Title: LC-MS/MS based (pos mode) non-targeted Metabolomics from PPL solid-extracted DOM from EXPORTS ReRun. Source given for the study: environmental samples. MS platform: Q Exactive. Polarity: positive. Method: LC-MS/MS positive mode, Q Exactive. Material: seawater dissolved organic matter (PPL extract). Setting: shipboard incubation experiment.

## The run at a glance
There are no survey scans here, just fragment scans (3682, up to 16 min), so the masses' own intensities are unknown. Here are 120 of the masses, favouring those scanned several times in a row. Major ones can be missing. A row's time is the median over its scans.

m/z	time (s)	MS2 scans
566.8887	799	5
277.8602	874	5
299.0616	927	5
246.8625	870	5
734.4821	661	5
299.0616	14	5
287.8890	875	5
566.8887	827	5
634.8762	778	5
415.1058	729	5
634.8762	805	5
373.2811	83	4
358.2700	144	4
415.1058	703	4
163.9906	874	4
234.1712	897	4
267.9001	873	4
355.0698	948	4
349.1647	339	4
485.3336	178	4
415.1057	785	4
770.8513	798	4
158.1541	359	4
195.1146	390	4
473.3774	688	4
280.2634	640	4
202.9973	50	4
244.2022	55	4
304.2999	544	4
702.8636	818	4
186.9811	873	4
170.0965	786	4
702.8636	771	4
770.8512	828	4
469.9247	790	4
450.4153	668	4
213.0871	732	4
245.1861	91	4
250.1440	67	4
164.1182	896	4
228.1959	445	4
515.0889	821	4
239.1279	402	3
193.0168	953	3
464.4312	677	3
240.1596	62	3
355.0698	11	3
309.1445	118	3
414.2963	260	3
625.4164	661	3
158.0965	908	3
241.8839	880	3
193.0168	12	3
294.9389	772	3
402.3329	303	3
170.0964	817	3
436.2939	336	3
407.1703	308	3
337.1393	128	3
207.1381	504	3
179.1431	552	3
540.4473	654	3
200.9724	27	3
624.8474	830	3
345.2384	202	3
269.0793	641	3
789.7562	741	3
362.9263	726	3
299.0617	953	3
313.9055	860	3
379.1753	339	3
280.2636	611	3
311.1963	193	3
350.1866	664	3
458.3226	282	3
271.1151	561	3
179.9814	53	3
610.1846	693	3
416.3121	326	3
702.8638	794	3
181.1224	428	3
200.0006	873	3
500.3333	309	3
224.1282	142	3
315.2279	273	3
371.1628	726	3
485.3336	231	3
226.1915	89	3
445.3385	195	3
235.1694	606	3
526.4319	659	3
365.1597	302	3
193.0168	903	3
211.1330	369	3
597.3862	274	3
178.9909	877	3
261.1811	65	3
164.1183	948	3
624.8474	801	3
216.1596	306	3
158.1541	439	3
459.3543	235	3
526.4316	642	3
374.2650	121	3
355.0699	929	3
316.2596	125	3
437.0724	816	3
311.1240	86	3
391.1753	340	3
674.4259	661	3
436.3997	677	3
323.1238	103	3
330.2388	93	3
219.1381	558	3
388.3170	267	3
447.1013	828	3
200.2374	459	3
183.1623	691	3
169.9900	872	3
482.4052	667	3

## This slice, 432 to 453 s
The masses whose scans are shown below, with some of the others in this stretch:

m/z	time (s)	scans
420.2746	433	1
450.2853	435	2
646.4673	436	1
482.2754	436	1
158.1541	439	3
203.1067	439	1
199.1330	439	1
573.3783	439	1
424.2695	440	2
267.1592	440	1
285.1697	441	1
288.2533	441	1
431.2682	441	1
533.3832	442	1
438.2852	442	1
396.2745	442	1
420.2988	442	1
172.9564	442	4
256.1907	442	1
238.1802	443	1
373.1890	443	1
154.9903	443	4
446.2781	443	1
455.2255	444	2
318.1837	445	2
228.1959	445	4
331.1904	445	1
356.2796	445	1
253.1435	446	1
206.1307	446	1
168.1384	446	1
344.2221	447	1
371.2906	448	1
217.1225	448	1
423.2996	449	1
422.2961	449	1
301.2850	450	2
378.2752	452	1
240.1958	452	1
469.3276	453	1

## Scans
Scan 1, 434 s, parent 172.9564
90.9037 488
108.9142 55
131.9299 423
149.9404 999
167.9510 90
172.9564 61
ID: Likely inorganic or metal-containing ion. (p = 0.80)

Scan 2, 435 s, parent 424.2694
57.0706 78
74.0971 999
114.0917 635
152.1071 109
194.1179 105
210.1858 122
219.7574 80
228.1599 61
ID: Best ion formula, uncertain: C23H38NO6+. A better scan would help confirm this. (p = 0.69).
Peak assignments:
  57.0706 = C4H9+
  74.0971 = C4H12N+
  114.0917 = C6H12NO+
  152.1071 = C9H14NO+
  194.1179 = C11H16NO2+
  210.1858 = C13H24NO+
  228.1599 = C12H22NO3+

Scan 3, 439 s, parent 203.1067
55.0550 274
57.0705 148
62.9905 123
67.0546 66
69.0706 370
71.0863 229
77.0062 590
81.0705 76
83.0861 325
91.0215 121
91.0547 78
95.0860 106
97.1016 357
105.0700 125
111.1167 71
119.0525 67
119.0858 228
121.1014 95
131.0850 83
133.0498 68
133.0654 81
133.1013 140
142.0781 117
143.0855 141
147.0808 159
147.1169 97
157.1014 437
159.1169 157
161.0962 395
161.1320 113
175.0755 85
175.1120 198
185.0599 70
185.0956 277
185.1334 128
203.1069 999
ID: Composition C13H15O2+; not identified further. (p = 1.00).
Peak assignments:
  55.0550 = C4H7+
  57.0705 = C4H9+
  67.0546 = C5H7+
  69.0706 = C5H9+
  71.0863 = C5H11+
  81.0705 = C6H9+
  83.0861 = C6H11+
  91.0547 = C7H7+
  95.0860 = C7H11+
  105.0700 = C8H9+
  119.0858 = C9H11+
  121.1014 = C9H13+
  131.0850 = C10H11+
  133.0654 = C9H9O+
  133.1013 = C10H13+
  142.0781 = C11H10+•
  143.0855 = C11H11+
  147.0808 = C10H11O+
  147.1169 = C11H15+
  157.1014 = C12H13+
  159.1169 = C12H15+
  161.0962 = C11H13O+
  175.0755 = C11H11O2+
  175.1120 = C12H15O+
  203.1069 = C13H15O2+ precursor

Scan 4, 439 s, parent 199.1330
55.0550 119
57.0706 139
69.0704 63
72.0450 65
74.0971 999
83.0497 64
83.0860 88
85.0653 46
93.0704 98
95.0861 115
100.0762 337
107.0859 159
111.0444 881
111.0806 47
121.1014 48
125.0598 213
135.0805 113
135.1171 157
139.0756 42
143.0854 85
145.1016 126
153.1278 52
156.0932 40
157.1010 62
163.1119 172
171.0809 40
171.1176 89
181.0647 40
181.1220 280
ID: Ion C11H19O3+, likely [M+H]+ of C11H18O3; structure open. (p = 0.94).
Peak assignments:
  55.0550 = C4H7+
  57.0706 = C4H9+
  69.0704 = C5H9+
  83.0497 = C5H7O+
  83.0860 = C6H11+
  85.0653 = C5H9O+
  93.0704 = C7H9+
  95.0861 = C7H11+
  107.0859 = C8H11+
  111.0444 = C6H7O2+
  111.0806 = C7H11O+
  121.1014 = C9H13+
  125.0598 = C7H9O2+
  135.0805 = C9H11O+
  135.1171 = C10H15+
  139.0756 = C8H11O2+
  145.1016 = C11H13+
  153.1278 = C10H17O+
  163.1119 = C11H15O+
  181.1220 = C11H17O2+

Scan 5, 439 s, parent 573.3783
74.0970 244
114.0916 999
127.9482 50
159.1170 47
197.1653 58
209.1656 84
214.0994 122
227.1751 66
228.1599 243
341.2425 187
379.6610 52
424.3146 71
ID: Fragments with one fitting formula: 114.0916 C6H12NO+, 74.0970 C4H12N+.

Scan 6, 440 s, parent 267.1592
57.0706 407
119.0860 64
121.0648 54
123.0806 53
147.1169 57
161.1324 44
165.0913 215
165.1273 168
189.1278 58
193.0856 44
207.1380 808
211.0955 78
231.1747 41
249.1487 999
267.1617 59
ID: Ion C15H23O4+, likely [M+H]+ of C15H22O4; structure open. (p = 0.75).
Peak assignments:
  57.0706 = C4H9+
  119.0860 = C9H11+
  121.0648 = C8H9O+
  123.0806 = C8H11O+
  147.1169 = C11H15+
  161.1324 = C12H17+
  165.0913 = C10H13O2+
  165.1273 = C11H17O+
  189.1278 = C13H17O+
  193.0856 = C11H13O3+
  207.1380 = C13H19O2+
  249.1487 = C15H21O3+
  267.1617 = C15H23O4+ precursor

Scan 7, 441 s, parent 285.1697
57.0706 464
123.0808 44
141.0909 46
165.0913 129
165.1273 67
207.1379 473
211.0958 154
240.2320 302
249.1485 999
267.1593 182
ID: Ion C15H25O5+, likely [M+H]+ of C15H24O5; structure open. (p = 0.81).
Peak assignments:
  57.0706 = C4H9+
  123.0808 = C8H11O+
  141.0909 = C8H13O2+
  165.0913 = C10H13O2+
  165.1273 = C11H17O+
  207.1379 = C13H19O2+
  249.1485 = C15H21O3+
  267.1593 = C15H23O4+

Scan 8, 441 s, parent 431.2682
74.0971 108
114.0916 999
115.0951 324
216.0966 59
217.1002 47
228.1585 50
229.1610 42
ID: Fragments with one fitting formula: 114.0916 C6H12NO+, 74.0971 C4H12N+.

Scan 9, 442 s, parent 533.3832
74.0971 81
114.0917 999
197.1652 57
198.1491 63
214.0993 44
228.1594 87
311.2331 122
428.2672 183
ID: Fragments with one fitting formula: 114.0917 C6H12NO+, 74.0971 C4H12N+.

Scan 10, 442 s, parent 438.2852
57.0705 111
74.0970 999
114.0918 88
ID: Fragments with one fitting formula: 114.0918 C6H12NO+, 74.0970 C4H12N+, 57.0705 C4H9+. Candidate ion formulas, none certain: C24H40NO6+ 0.78.

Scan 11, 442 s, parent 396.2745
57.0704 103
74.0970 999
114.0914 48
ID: Composition C22H38NO5+; not identified further. (p = 0.96).
Peak assignments:
  57.0704 = C4H9+
  74.0970 = C4H12N+
  114.0914 = C6H12NO+

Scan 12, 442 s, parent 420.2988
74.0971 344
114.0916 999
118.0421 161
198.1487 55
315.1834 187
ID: Fragments with one fitting formula: 114.0916 C6H12NO+, 74.0971 C4H12N+.

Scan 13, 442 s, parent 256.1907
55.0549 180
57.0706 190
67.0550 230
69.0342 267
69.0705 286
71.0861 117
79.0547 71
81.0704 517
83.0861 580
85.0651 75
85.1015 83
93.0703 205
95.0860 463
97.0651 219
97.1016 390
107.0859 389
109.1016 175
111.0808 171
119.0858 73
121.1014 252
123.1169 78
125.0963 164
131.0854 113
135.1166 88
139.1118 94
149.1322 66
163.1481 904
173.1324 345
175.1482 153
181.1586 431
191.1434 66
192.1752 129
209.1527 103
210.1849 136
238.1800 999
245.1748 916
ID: Composition C14H26NO3+; not identified further. (p = 0.98).
Peak assignments:
  55.0549 = C4H7+
  57.0706 = C4H9+
  67.0550 = C5H7+
  69.0342 = C4H5O+
  69.0705 = C5H9+
  71.0861 = C5H11+
  79.0547 = C6H7+
  81.0704 = C6H9+
  83.0861 = C6H11+
  85.0651 = C5H9O+
  85.1015 = C6H13+
  93.0703 = C7H9+
  95.0860 = C7H11+
  97.0651 = C6H9O+
  97.1016 = C7H13+
  107.0859 = C8H11+
  109.1016 = C8H13+
  111.0808 = C7H11O+
  119.0858 = C9H11+
  121.1014 = C9H13+
  123.1169 = C9H15+
  125.0963 = C8H13O+
  131.0854 = C10H11+
  135.1166 = C10H15+
  139.1118 = C9H15O+
  149.1322 = C11H17+
  163.1481 = C12H19+
  173.1324 = C13H17+
  175.1482 = C13H19+
  181.1586 = C12H21O+
  191.1434 = C13H19O+
  192.1752 = C13H22N+
  238.1800 = C14H24NO2+

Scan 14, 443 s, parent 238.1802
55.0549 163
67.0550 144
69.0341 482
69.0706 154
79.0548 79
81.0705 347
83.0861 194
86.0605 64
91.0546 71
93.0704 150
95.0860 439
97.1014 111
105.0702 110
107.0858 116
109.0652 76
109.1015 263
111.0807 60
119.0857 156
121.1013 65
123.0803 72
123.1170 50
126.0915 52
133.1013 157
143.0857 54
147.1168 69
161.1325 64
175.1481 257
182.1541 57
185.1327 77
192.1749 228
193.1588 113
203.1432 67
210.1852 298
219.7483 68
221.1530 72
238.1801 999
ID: Composition C14H24NO2+; not identified further. (p = 0.96).
Peak assignments:
  55.0549 = C4H7+
  67.0550 = C5H7+
  69.0341 = C4H5O+
  69.0706 = C5H9+
  79.0548 = C6H7+
  81.0705 = C6H9+
  83.0861 = C6H11+
  86.0605 = C4H8NO+
  91.0546 = C7H7+
  93.0704 = C7H9+
  95.0860 = C7H11+
  97.1014 = C7H13+
  105.0702 = C8H9+
  107.0858 = C8H11+
  109.0652 = C7H9O+
  109.1015 = C8H13+
  111.0807 = C7H11O+
  119.0857 = C9H11+
  121.1013 = C9H13+
  123.0803 = C8H11O+
  123.1170 = C9H15+
  126.0915 = C7H12NO+
  133.1013 = C10H13+
  143.0857 = C11H11+
  147.1168 = C11H15+
  161.1325 = C12H17+
  175.1481 = C13H19+
  182.1541 = C11H20NO+
  185.1327 = C14H17+
  192.1749 = C13H22N+
  193.1588 = C13H21O+
  203.1432 = C14H19O+
  210.1852 = C13H24NO+
  238.1801 = C14H24NO2+ precursor

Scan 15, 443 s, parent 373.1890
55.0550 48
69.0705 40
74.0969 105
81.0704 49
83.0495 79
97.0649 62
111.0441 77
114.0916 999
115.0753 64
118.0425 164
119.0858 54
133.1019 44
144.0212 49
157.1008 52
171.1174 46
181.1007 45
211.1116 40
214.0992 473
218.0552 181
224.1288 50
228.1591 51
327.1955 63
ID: Fragments with one fitting formula: 119.0858 C9H11+, 115.0753 C6H11O2+, 114.0916 C6H12NO+, 111.0441 C6H7O2+, 97.0649 C6H9O+, 83.0495 C5H7O+, 74.0969 C4H12N+.

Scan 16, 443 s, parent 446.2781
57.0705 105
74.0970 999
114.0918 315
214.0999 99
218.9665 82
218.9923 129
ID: Fragments with one fitting formula: 114.0918 C6H12NO+, 74.0970 C4H12N+.

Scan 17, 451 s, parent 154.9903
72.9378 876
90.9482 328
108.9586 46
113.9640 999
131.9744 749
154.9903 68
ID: Likely inorganic or metal-containing ion. (p = 0.80)

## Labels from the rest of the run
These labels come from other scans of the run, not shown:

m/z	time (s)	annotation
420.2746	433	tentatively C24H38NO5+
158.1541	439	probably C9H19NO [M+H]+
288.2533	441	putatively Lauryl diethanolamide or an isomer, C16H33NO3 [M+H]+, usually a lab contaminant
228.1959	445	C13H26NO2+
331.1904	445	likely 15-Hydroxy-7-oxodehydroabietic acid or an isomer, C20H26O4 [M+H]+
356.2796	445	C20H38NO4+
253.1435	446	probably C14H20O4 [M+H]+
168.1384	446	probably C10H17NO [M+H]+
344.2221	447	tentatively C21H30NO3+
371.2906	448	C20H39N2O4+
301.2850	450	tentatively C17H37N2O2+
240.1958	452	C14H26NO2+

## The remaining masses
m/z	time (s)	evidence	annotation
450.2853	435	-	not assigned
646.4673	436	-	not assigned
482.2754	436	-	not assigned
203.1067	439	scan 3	C13H15O2+
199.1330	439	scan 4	probably C11H18O3 [M+H]+
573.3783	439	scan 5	not assigned
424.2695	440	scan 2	tentatively C23H38NO6+
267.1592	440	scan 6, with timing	probably [M+H-H2O]+ of the molecule that gives 285.1697 (C15H24O5)
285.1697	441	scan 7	probably C15H24O5 [M+H]+
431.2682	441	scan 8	not assigned
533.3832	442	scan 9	not assigned
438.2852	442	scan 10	not assigned
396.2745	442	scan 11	C22H38NO5+
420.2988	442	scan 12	not assigned
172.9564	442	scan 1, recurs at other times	probably an inorganic or metal-containing ion (perhaps background, or a peak's tail)
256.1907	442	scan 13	C14H26NO3+
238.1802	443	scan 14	C14H24NO2+
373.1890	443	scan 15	not assigned
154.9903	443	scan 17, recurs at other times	probably an inorganic or metal-containing ion (perhaps background, or a peak's tail)
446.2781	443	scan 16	not assigned
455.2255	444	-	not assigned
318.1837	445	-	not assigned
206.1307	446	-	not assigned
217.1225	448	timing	probably [M+H-2H2O]+ of the molecule that gives 253.1435 (C14H20O4)
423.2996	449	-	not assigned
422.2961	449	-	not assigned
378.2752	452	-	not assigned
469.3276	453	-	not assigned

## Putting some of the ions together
- At 441 s, 2 masses probably come from one molecule, C15H24O5: 285.1697 [M+H]+ and 267.1592 [M+H-H2O]+.
- At 446 s, 2 masses probably come from one molecule, C14H20O4: 253.1435 [M+H]+ and 217.1225 [M+H-2H2O]+.